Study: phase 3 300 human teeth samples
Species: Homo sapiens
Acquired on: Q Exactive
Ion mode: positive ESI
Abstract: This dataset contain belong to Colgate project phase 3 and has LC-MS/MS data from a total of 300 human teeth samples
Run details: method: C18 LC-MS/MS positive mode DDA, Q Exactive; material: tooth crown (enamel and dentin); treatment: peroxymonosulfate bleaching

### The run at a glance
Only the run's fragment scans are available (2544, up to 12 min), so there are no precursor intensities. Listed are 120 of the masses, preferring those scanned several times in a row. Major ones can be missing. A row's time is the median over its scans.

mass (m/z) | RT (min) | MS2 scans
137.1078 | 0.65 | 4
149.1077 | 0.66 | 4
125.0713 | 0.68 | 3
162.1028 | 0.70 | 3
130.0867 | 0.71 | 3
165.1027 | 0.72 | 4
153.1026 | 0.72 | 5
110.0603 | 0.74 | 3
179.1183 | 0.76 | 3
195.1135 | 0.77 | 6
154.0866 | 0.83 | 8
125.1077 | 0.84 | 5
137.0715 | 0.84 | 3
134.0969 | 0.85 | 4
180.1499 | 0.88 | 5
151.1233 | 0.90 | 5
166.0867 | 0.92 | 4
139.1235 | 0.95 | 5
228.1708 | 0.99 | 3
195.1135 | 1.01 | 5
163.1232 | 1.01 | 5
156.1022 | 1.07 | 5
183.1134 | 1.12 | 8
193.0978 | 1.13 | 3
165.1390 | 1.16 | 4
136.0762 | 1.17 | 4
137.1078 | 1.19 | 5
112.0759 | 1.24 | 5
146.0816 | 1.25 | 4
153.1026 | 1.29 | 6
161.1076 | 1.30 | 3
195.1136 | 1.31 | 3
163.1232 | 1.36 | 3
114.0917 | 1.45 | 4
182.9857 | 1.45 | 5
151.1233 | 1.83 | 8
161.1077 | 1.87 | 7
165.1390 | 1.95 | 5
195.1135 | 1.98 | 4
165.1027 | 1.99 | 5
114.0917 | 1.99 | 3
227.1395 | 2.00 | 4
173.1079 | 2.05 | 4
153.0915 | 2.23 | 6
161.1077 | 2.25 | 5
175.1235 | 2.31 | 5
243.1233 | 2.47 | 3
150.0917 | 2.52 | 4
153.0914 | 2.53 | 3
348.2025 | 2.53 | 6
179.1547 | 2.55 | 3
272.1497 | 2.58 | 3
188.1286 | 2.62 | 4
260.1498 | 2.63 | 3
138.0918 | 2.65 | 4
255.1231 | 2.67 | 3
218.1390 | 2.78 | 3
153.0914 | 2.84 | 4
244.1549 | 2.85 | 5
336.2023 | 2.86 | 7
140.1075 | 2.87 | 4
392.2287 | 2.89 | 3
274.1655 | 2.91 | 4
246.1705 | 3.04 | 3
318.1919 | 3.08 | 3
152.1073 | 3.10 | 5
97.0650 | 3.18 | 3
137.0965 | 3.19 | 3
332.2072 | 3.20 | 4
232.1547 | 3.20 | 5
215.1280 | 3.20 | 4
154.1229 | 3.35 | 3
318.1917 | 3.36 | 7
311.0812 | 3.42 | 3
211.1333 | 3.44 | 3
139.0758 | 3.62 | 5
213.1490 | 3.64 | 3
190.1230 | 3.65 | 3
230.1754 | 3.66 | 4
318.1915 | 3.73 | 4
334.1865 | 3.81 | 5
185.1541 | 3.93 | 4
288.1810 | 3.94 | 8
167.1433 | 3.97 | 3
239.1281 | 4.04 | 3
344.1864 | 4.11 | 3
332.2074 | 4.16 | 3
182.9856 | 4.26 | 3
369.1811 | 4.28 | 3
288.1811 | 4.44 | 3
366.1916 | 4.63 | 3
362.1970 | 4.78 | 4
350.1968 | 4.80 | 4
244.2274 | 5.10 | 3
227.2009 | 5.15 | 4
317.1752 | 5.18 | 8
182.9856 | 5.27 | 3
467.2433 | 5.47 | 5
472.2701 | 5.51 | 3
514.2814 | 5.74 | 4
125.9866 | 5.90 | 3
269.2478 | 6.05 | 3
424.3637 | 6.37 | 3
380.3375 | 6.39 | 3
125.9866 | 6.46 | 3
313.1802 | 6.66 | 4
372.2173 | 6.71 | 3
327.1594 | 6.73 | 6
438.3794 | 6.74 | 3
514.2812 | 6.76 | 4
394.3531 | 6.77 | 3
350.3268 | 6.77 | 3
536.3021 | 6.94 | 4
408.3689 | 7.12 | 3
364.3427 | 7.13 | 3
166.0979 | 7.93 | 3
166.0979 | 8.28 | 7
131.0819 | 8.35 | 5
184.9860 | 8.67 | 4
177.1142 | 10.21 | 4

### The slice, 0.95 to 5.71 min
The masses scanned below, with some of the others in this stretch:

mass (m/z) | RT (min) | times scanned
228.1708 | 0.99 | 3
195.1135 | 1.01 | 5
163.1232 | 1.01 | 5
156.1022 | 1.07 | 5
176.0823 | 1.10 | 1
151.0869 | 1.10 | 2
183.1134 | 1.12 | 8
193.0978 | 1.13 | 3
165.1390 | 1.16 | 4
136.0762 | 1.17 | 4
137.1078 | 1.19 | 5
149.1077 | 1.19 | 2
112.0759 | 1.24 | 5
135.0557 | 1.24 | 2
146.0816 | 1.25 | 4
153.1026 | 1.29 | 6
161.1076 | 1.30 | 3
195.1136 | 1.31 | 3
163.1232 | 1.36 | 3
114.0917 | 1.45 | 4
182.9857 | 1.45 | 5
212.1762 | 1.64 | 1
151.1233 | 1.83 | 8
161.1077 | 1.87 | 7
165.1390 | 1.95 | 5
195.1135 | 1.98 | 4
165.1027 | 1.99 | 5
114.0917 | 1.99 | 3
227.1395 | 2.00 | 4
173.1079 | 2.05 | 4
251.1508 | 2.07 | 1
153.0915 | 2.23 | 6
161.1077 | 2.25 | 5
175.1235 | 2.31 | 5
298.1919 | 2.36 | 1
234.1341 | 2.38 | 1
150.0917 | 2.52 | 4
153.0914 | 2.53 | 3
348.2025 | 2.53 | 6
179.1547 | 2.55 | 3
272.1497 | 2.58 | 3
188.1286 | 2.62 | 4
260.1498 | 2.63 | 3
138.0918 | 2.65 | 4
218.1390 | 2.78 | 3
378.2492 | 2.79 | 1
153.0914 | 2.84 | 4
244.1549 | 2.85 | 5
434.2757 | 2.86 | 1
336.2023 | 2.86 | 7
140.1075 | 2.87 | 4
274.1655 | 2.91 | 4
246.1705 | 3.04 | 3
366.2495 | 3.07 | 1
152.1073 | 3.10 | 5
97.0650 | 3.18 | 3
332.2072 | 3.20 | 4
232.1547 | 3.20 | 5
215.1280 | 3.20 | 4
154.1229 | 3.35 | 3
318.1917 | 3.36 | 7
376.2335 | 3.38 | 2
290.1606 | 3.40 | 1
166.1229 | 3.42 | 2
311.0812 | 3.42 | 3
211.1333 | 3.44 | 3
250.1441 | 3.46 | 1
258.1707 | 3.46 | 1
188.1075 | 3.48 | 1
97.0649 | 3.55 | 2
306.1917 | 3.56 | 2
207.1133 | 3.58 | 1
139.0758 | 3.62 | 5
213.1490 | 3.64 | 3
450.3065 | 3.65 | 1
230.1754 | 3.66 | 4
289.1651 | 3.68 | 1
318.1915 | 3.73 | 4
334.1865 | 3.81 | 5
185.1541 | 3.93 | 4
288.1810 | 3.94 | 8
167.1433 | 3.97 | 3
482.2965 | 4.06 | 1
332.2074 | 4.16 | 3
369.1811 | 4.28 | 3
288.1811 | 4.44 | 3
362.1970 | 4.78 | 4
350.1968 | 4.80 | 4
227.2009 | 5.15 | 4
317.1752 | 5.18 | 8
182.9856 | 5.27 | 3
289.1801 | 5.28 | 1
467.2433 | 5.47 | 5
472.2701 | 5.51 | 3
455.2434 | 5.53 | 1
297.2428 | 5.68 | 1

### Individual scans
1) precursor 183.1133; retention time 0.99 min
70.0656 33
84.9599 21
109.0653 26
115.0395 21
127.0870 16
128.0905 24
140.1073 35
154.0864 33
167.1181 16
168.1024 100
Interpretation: Tentative composition C9H15N2O2+.
Peaks:
- m/z 70.0656 C4H8N+
- m/z 109.0653 C7H9O+ (C2H6N2O lost)
- m/z 127.0870 C6H11N2O+ (C3H4O lost)
- m/z 140.1073 C8H14NO+ (HNCO lost)
- m/z 154.0864 C8H12NO2+ (CH3N lost)

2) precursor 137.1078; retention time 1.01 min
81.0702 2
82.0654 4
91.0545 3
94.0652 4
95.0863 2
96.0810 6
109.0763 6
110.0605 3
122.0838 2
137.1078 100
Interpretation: Composition C8H13N2+; not identified further. May be an in-source fragment.
Peaks:
- m/z 81.0702 C6H9+ (C2H4N2 lost)
- m/z 82.0654 C5H8N+ (C3H5N lost)
- m/z 91.0545 C7H7+ (CH6N2 lost)
- m/z 94.0652 C6H8N+ (C2H5N lost)
- m/z 95.0863 C7H11+ (CH2N2 lost)
- m/z 96.0810 C6H10N+ (C2H3N lost)
- m/z 109.0763 C6H9N2+ (C2H4 lost)
- m/z 122.0838 C7H10N2+•
- m/z 137.1078 C8H13N2+ (precursor)

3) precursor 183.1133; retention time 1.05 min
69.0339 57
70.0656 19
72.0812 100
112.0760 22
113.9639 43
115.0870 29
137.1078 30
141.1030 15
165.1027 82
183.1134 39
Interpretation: Composition C9H15N2O2+; not identified further.
Peaks:
- m/z 69.0339 C4H5O+
- m/z 70.0656 C4H8N+
- m/z 72.0812 C4H10N+
- m/z 112.0760 C6H10NO+ (C3H5NO lost)
- m/z 115.0870 C5H11N2O+ (C4H4O lost)
- m/z 137.1078 C8H13N2+ (CH2O2 lost)
- m/z 141.1030 C7H13N2O+ (C2H2O lost)
- m/z 165.1027 C9H13N2O+ (H2O lost)
- m/z 183.1134 C9H15N2O2+ (precursor)

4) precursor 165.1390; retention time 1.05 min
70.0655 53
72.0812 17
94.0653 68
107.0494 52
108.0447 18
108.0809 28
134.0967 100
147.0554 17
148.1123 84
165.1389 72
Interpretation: Composition C10H17N2+; not identified further.
Peaks:
- m/z 70.0655 C4H8N+ (C6H9N lost)
- m/z 72.0812 C4H10N+ (C6H7N lost)
- m/z 94.0653 C6H8N+ (C4H9N lost)
- m/z 108.0809 C7H10N+ (C3H7N lost)
- m/z 134.0967 C9H12N+ (CH5N lost)
- m/z 148.1123 C10H14N+ (NH3 lost)
- m/z 165.1389 C10H17N2+ (precursor)

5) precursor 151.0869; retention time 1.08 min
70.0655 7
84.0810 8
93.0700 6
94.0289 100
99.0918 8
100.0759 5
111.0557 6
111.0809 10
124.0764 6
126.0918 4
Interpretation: Ion C8H11N2O+, likely [M+H]+ of C8H10N2O; structure open.
Peaks:
- m/z 70.0655 C4H8N+ (C4H3NO lost)
- m/z 84.0810 C5H10N+ (C3HNO lost)
- m/z 93.0700 C7H9+ (CH2N2O lost)
- m/z 94.0289 C5H4NO+ (C3H7N lost)
- m/z 111.0557 C5H7N2O+ (C3H4 lost)
- m/z 111.0809 C7H11O+ (CN2 lost)
- m/z 124.0764 C7H10NO+ (HCN lost)

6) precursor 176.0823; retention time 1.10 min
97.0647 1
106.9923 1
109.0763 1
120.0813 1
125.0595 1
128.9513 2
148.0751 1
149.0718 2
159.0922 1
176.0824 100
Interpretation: Tentative composition C9H10N3O+. A better scan would help confirm this.

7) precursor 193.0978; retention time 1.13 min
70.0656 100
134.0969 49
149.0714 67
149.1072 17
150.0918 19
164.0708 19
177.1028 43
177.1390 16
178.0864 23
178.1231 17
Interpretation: Tentative composition C10H13N2O2+. A better scan would help confirm this.
Peaks:
- m/z 70.0656 C4H8N+
- m/z 134.0969 C9H12N+ (CHNO2 lost)
- m/z 149.0714 C8H9N2O+ (C2H4O lost)
- m/z 149.1072 C9H13N2+ (CO2 lost)
- m/z 150.0918 C9H12NO+ (HNCO lost)
- m/z 164.0708 C9H10NO2+ (CH3N lost)
Possible structures (probability):
- O=C1C2CCCN2C(=O)C2=CCCN12 as [M+H]+ (in silico), p=0.09
- Pelopurin A, O=C1C2CCCN2C(=O)C2(O)CCCN12 as [M+H-H2O]+, p=0.03
- none of these, p=0.88

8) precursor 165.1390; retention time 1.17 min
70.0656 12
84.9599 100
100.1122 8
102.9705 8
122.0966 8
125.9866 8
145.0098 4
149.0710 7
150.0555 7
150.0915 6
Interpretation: Composition C10H17N2+; not identified further. A better scan would help confirm this. Some main peaks are unassigned, so the spectrum may be mixed.

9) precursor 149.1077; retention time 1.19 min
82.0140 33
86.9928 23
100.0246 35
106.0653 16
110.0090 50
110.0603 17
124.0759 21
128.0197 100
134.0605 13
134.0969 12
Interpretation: Tentative composition C9H13N2+. A better scan would help confirm this. Some main peaks are unassigned, so the spectrum may be mixed.

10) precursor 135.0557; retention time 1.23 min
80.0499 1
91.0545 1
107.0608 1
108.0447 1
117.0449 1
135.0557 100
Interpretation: Ion C7H7N2O+, likely [M+H]+ of C7H6N2O; structure open.
Peaks:
- m/z 80.0499 C5H6N+ (C2HNO lost)
- m/z 107.0608 C6H7N2+ (CO lost)
- m/z 108.0447 C6H6NO+ (HCN lost)
- m/z 117.0449 C7H5N2+ (H2O lost)
- m/z 135.0557 C7H7N2O+ (precursor)

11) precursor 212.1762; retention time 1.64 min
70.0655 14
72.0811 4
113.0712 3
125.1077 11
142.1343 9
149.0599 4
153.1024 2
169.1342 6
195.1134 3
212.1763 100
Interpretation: Tentative composition C11H22N3O+.
Peaks:
- m/z 70.0655 C4H8N+
- m/z 72.0811 C4H10N+
- m/z 113.0712 C5H9N2O+ (C6H13N lost)
- m/z 125.1077 C7H13N2+ (C4H9NO lost)
- m/z 142.1343 C7H16N3+ (C4H6O lost)
- m/z 153.1024 C8H13N2O+ (C3H9N lost)
- m/z 169.1342 C9H17N2O+ (C2H5N lost)
- m/z 212.1763 C11H22N3O+ (precursor)

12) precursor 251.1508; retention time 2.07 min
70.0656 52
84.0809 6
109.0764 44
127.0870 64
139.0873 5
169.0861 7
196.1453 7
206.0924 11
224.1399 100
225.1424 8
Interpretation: Tentative composition C12H19N4O2+. Likely class: Carboxylic acids and derivatives.
Peaks:
- m/z 70.0656 C4H8N+
- m/z 84.0809 C5H10N+
- m/z 109.0764 C6H9N2+
- m/z 127.0870 C6H11N2O+
- m/z 139.0873 C7H11N2O+
- m/z 196.1453 C10H18N3O+ (C2HNO lost)
- m/z 206.0924 C10H12N3O2+ (C2H7N lost)
- m/z 224.1399 C11H18N3O2+ (HCN lost)

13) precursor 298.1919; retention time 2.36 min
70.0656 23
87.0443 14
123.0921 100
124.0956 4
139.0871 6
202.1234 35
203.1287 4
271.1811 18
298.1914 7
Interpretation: Tentative composition C18H24N3O+.
Peaks:
- m/z 70.0656 C4H8N+
- m/z 139.0871 C7H11N2O+
- m/z 202.1234 C13H16NO+ (C5H8N2 lost)
- m/z 271.1811 C17H23N2O+ (HCN lost)
- m/z 298.1914 C18H24N3O+ (precursor)

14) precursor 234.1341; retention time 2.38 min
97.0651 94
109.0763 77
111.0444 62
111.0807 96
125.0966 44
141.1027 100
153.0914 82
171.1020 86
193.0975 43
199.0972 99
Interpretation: Losses from the precursor: H2O + NH3 to 199.0972. Fragments with one fitting formula: 171.1020 C9H15O3+, 141.1027 C7H13N2O+, 125.0966 C8H13O+, 111.0807 C7H11O+, 109.0763 C6H9N2+, 97.0651 C6H9O+.

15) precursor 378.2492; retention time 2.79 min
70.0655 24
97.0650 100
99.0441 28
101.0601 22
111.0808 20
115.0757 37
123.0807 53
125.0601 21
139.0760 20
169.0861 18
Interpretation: Composition C18H36NO7+; not identified further.
Peaks:
- m/z 97.0650 C6H9O+
- m/z 99.0441 C5H7O2+
- m/z 101.0601 C5H9O2+
- m/z 111.0808 C7H11O+
- m/z 115.0757 C6H11O2+
- m/z 125.0601 C7H9O2+
- m/z 139.0760 C8H11O2+
- m/z 169.0861 C9H13O3+

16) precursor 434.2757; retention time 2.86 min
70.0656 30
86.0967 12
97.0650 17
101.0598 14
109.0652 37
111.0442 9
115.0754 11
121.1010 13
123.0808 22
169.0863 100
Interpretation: Composition C21H40NO8+; not identified further.
Peaks:
- m/z 97.0650 C6H9O+
- m/z 101.0598 C5H9O2+
- m/z 109.0652 C7H9O+
- m/z 111.0442 C6H7O2+
- m/z 115.0754 C6H11O2+
- m/z 121.1010 C9H13+
- m/z 169.0863 C9H13O3+

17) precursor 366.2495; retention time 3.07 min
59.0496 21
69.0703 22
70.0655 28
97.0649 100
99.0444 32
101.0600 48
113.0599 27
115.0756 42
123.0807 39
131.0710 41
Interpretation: Composition C17H36NO7+; not identified further.
Peaks:
- m/z 59.0496 C3H7O+
- m/z 69.0703 C5H9+
- m/z 97.0649 C6H9O+
- m/z 99.0444 C5H7O2+
- m/z 101.0600 C5H9O2+
- m/z 113.0599 C6H9O2+
- m/z 115.0756 C6H11O2+
- m/z 131.0710 C6H11O3+

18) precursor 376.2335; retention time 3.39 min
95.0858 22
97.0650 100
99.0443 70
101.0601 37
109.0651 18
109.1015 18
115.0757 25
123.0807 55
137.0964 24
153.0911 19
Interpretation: Ion C18H34NO7+, likely [M+NH4]+ of C18H30O7; structure open.
Peaks:
- m/z 95.0858 C7H11+
- m/z 97.0650 C6H9O+
- m/z 99.0443 C5H7O2+
- m/z 101.0601 C5H9O2+
- m/z 109.0651 C7H9O+
- m/z 109.1015 C8H13+
- m/z 115.0757 C6H11O2+
- m/z 137.0964 C9H13O+
- m/z 153.0911 C9H13O2+

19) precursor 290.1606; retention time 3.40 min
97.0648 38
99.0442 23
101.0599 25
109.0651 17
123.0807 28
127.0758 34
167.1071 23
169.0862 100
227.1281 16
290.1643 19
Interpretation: Ion C13H24NO6+, likely [M+NH4]+ of C13H20O6; structure open.
Peaks:
- m/z 97.0648 C6H9O+
- m/z 99.0442 C5H7O2+
- m/z 101.0599 C5H9O2+
- m/z 109.0651 C7H9O+
- m/z 127.0758 C7H11O2+
- m/z 167.1071 C10H15O2+
- m/z 169.0862 C9H13O3+
- m/z 227.1281 C12H19O4+ (CH5NO2 lost)

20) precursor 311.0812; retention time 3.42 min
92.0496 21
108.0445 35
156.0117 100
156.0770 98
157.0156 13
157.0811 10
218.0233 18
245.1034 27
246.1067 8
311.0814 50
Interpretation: Sulfadimethoxine, C12H14N4O4S, [M+H]+, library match (level 2). SMILES COc1cc(NS(=O)(=O)c2ccc(N)cc2)nc(OC)n1 Alternative with the same formula: Sulfadoxine (COc1ncnc(NS(=O)(=O)c2ccc(N)cc2)c1OC). Belongs to Benzene and substituted derivatives.
Peaks:
- m/z 92.0496 C6H6N+
- m/z 108.0445 C6H6NO+
- m/z 156.0117 C6H6NO2S+
- m/z 156.0770 C6H10N3O2+
- m/z 218.0233 C6H8N3O4S+ (C6H7N lost)
- m/z 245.1034 C12H13N4O2+ (H2O2S lost)
- m/z 311.0814 C12H15N4O4S+ (precursor)

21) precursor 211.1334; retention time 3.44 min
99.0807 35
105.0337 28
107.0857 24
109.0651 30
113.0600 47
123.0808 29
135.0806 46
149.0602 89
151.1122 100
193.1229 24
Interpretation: Composition C12H19O3+; not identified further.
Peaks:
- m/z 99.0807 C6H11O+
- m/z 105.0337 C7H5O+
- m/z 107.0857 C8H11+
- m/z 109.0651 C7H9O+
- m/z 113.0600 C6H9O2+ (C6H10O lost)
- m/z 135.0806 C9H11O+ (C3H8O2 lost)
- m/z 149.0602 C9H9O2+
- m/z 151.1122 C10H15O+ (C2H4O2 lost)
- m/z 193.1229 C12H17O2+ (H2O lost)

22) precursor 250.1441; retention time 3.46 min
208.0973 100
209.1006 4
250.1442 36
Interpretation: Composition C14H20NO3+; not identified further.
Peaks:
- m/z 208.0973 C11H14NO3+ (C3H6 lost)
- m/z 250.1442 C14H20NO3+ (precursor)

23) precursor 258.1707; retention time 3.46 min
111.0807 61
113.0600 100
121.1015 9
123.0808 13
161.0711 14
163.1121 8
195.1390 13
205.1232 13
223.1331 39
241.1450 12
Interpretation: Ion C13H24NO4+, likely [M+NH4]+ of C13H20O4; structure open.
Peaks:
- m/z 111.0807 C7H11O+
- m/z 113.0600 C6H9O2+
- m/z 121.1015 C9H13+
- m/z 163.1121 C11H15O+
- m/z 195.1390 C12H19O2+ (CH5NO2 lost)
- m/z 205.1232 C13H17O2+ (2 H2O + NH3 lost)
- m/z 223.1331 C13H19O3+ (H2O + NH3 lost)
- m/z 241.1450 C13H21O4+ (NH3 lost)

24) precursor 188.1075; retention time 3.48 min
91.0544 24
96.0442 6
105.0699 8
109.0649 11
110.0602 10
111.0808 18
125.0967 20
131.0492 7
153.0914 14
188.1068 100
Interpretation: Composition C12H14NO+; not identified further.
Peaks:
- m/z 91.0544 C7H7+ (C5H7NO lost)
- m/z 96.0442 C5H6NO+ (C7H8 lost)
- m/z 105.0699 C8H9+ (C4H5NO lost)
- m/z 109.0649 C7H9O+ (C5H5N lost)
- m/z 110.0602 C6H8NO+ (C6H6 lost)
- m/z 111.0808 C7H11O+ (C5H3N lost)
- m/z 131.0492 C9H7O+ (C3H7N lost)
- m/z 188.1068 C12H14NO+ (precursor)

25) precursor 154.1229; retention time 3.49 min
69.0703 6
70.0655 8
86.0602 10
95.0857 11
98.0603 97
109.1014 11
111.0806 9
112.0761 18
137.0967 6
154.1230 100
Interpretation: Composition C9H16NO+; not identified further.
Peaks:
- m/z 69.0703 C5H9+ (C4H7NO lost)
- m/z 70.0655 C4H8N+ (C5H8O lost)
- m/z 86.0602 C4H8NO+ (C5H8 lost)
- m/z 95.0857 C7H11+ (C2H5NO lost)
- m/z 98.0603 C5H8NO+ (C4H8 lost)
- m/z 109.1014 C8H13+ (CH3NO lost)
- m/z 111.0806 C7H11O+ (C2H5N lost)
- m/z 112.0761 C6H10NO+ (C3H6 lost)
- m/z 137.0967 C9H13O+ (NH3 lost)
- m/z 154.1230 C9H16NO+ (precursor)

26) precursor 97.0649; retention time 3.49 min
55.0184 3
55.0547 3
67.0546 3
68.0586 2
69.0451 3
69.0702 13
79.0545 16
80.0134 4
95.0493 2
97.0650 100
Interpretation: Composition C6H9O+; not identified further.
Peaks:
- m/z 55.0184 C3H3O+ (C3H6 lost)
- m/z 55.0547 C4H7+ (C2H2O lost)
- m/z 67.0546 C5H7+ (CH2O lost)
- m/z 69.0702 C5H9+ (CO lost)
- m/z 79.0545 C6H7+ (H2O lost)
- m/z 97.0650 C6H9O+ (precursor)

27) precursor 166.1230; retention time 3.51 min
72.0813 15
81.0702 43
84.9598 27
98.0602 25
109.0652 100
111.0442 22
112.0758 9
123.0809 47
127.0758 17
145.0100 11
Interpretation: Composition C10H16NO+; not identified further.
Peaks:
- m/z 72.0813 C4H10N+ (C6H6O lost)
- m/z 81.0702 C6H9+ (C4H7NO lost)
- m/z 98.0602 C5H8NO+ (C5H8 lost)
- m/z 109.0652 C7H9O+ (C3H7N lost)
- m/z 112.0758 C6H10NO+ (C4H6 lost)

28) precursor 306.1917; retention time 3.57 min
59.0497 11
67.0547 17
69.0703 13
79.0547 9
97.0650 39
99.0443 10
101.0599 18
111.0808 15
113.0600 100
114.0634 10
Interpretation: Ion C14H28NO6+, likely [M+NH4]+ of C14H24O6; structure open.
Peaks:
- m/z 59.0497 C3H7O+
- m/z 67.0547 C5H7+
- m/z 69.0703 C5H9+
- m/z 79.0547 C6H7+
- m/z 97.0650 C6H9O+
- m/z 99.0443 C5H7O2+
- m/z 101.0599 C5H9O2+
- m/z 111.0808 C7H11O+
- m/z 113.0600 C6H9O2+

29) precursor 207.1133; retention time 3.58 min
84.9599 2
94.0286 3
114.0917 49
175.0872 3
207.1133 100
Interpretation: Composition C11H15N2O2+; not identified further.
Peaks:
- m/z 94.0286 C5H4NO+
- m/z 114.0917 C6H12NO+ (C5H3NO lost)
- m/z 175.0872 C10H11N2O+ (CH4O lost)
- m/z 207.1133 C11H15N2O2+ (precursor)
Possible structures for C11H16N2O3 [M+H-H2O]+ (probability):
- COC1CC(CO)N(C(=O)c2ccc[nH]2)C1, p=0.21
- none of these, p=0.79

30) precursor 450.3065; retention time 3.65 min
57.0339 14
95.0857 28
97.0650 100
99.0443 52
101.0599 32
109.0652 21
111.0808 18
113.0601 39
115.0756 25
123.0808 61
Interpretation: Ranked ion formulas (unconfirmed): C22H44NO8+, score 0.83. Top candidate: [M+NH4]+ of C22H40O8. If C22H44NO8+: assigned ions: 115.0756 C6H11O2+, 113.0601 C6H9O2+, 111.0808 C7H11O+, 109.0652 C7H9O+, 101.0599 C5H9O2+, 99.0443 C5H7O2+, 97.0650 C6H9O+, 95.0857 C7H11+, 57.0339 C3H5O+.

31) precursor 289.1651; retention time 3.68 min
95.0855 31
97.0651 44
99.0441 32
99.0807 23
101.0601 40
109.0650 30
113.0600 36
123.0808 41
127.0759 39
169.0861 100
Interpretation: Composition C14H25O6+; not identified further.
Peaks:
- m/z 95.0855 C7H11+
- m/z 97.0651 C6H9O+
- m/z 99.0441 C5H7O2+
- m/z 99.0807 C6H11O+
- m/z 101.0601 C5H9O2+
- m/z 109.0650 C7H9O+
- m/z 113.0600 C6H9O2+
- m/z 127.0759 C7H11O2+
- m/z 169.0861 C9H13O3+

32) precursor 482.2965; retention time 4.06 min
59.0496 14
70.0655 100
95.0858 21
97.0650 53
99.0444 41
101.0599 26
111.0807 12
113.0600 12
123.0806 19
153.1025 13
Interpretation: Ranked ion formulas (unconfirmed): C22H44NO10+, score 0.81. If C22H44NO10+: fragments: 113.0600 C6H9O2+, 111.0807 C7H11O+, 101.0599 C5H9O2+, 99.0444 C5H7O2+, 97.0650 C6H9O+, 95.0858 C7H11+, 59.0496 C3H7O+.

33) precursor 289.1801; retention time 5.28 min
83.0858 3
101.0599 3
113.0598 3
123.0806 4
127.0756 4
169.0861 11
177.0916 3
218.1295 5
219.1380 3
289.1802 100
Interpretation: Composition C18H25O3+; not identified further.
Peaks:
- m/z 83.0858 C6H11+
- m/z 101.0599 C5H9O2+
- m/z 113.0598 C6H9O2+
- m/z 127.0756 C7H11O2+
- m/z 169.0861 C9H13O3+
- m/z 177.0916 C11H13O2+
- m/z 219.1380 C14H19O2+ (C4H6O lost)
- m/z 289.1802 C18H25O3+ (precursor)

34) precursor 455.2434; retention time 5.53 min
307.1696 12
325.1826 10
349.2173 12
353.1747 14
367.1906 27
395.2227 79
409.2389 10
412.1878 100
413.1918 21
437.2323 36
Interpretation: Composition C27H35O6+; not identified further.
Peaks:
- m/z 307.1696 C21H23O2+
- m/z 349.2173 C24H29O2+
- m/z 353.1747 C22H25O4+
- m/z 367.1906 C23H27O4+ (C4H8O2 lost)
- m/z 395.2227 C25H31O4+ (C2H4O2 lost)
- m/z 409.2389 C26H33O4+ (CH2O2 lost)
- m/z 412.1878 C24H28O6+•
- m/z 437.2323 C27H33O5+ (H2O lost)

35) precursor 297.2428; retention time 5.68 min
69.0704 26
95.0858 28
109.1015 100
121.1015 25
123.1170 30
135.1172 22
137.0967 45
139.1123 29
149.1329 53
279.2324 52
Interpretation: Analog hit: FA 16:1 | [M+H]+ | delta +42.0106 | +C2H2O. Formula C18H32O3, [M+H]+. The formula is firmer than the structure.
Peaks:
- m/z 69.0704 C5H9+
- m/z 95.0858 C7H11+
- m/z 109.1015 C8H13+
- m/z 121.1015 C9H13+
- m/z 123.1170 C9H15+
- m/z 135.1172 C10H15+
- m/z 137.0967 C9H13O+
- m/z 139.1123 C9H15O+
- m/z 149.1329 C11H17+
- m/z 279.2324 C18H31O2+ (H2O lost)

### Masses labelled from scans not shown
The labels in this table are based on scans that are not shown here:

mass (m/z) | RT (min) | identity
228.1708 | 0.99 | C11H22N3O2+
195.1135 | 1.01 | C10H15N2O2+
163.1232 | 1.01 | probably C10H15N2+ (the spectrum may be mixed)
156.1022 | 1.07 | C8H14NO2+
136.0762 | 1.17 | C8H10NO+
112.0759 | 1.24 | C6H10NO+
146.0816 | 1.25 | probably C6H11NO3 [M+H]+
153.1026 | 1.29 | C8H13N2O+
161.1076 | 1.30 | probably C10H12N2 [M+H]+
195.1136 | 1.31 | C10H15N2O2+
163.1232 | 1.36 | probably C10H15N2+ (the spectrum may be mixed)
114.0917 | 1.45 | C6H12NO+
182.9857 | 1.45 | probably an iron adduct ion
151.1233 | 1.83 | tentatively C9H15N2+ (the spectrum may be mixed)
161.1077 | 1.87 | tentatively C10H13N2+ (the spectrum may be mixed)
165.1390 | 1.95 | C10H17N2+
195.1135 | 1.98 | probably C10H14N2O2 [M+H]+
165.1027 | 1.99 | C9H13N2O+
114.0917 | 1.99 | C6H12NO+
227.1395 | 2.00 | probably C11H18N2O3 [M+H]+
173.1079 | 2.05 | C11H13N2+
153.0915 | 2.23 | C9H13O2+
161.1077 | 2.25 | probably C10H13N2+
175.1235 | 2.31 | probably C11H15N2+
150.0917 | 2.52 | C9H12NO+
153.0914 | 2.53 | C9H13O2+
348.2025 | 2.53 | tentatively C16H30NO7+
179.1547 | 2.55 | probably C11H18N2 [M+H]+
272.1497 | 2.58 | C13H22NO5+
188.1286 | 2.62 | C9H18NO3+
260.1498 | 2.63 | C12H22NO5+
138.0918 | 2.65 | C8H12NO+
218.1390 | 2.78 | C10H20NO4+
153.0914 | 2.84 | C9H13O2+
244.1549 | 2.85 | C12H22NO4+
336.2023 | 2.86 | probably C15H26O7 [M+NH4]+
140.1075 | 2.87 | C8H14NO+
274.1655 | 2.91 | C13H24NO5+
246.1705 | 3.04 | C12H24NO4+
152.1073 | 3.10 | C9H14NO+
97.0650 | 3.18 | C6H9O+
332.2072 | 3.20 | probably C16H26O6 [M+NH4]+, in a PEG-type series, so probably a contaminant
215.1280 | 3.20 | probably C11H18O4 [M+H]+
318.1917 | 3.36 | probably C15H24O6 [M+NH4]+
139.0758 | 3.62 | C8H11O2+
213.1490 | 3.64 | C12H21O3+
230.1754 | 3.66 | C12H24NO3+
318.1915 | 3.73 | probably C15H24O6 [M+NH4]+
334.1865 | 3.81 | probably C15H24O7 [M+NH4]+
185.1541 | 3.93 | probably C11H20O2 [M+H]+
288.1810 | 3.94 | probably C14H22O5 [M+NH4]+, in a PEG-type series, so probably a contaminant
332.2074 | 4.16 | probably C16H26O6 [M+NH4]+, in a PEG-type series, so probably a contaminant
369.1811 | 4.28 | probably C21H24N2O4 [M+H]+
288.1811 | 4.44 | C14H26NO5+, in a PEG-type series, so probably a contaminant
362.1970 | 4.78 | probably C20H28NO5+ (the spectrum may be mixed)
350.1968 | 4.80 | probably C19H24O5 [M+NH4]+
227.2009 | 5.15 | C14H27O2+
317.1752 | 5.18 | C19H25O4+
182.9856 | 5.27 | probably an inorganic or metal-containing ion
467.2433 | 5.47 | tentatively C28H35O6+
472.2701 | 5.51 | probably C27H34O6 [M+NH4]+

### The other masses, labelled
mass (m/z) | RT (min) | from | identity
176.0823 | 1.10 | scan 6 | tentatively C9H10N3O+
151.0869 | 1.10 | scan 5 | probably C8H10N2O [M+H]+
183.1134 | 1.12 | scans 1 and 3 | tentatively C9H15N2O2+
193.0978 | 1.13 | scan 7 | tentatively C10H13N2O2+
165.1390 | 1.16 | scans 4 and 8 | C10H17N2+
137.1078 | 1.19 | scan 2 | C8H13N2+
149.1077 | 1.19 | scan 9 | tentatively C9H13N2+ (the spectrum may be mixed)
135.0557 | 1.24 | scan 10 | probably C7H6N2O [M+H]+
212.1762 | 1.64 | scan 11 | tentatively C11H22N3O+
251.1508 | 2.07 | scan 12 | tentatively C12H19N4O2+
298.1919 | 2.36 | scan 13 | tentatively C18H24N3O+
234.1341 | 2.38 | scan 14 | unlabelled
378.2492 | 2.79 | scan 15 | C18H36NO7+
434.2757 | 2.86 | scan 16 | C21H40NO8+
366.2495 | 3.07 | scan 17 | C17H36NO7+
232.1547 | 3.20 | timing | probably [M+NH4]+ of the molecule that gives 215.1280 (C11H18O4)
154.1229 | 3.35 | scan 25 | C9H16NO+
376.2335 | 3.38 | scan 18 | probably C18H30O7 [M+NH4]+, in a PEG-type series, so probably a contaminant
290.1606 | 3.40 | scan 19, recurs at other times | probably C13H20O6 [M+NH4]+ (perhaps background, or a peak's tail)
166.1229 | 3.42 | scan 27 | C10H16NO+
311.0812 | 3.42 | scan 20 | putatively Sulfadimethoxine or an isomer, C12H14N4O4S [M+H]+, often an added standard
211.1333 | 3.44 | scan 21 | C12H19O3+
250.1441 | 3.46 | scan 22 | C14H20NO3+
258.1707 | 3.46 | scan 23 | probably C13H20O4 [M+NH4]+
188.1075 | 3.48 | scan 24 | C12H14NO+
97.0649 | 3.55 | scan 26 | C6H9O+
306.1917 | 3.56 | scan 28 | probably C14H24O6 [M+NH4]+
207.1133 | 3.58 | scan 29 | C11H15N2O2+
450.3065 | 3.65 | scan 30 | unlabelled
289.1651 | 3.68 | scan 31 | C14H25O6+
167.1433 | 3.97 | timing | probably [M+H-H2O]+ of the molecule that gives 185.1541 (C11H20O2)
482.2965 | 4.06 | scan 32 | unlabelled
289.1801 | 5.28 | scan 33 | C18H25O3+
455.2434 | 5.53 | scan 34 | C27H35O6+
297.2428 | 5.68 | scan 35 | probably C18H32O3 [M+H]+

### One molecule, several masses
- At 3.20 min, 2 masses probably come from one molecule, C11H18O4: 215.1280 [M+H]+ and 232.1547 [M+NH4]+.
- At 3.93 min, 2 masses probably come from one molecule, C11H20O2: 185.1541 [M+H]+ and 167.1433 [M+H-H2O]+.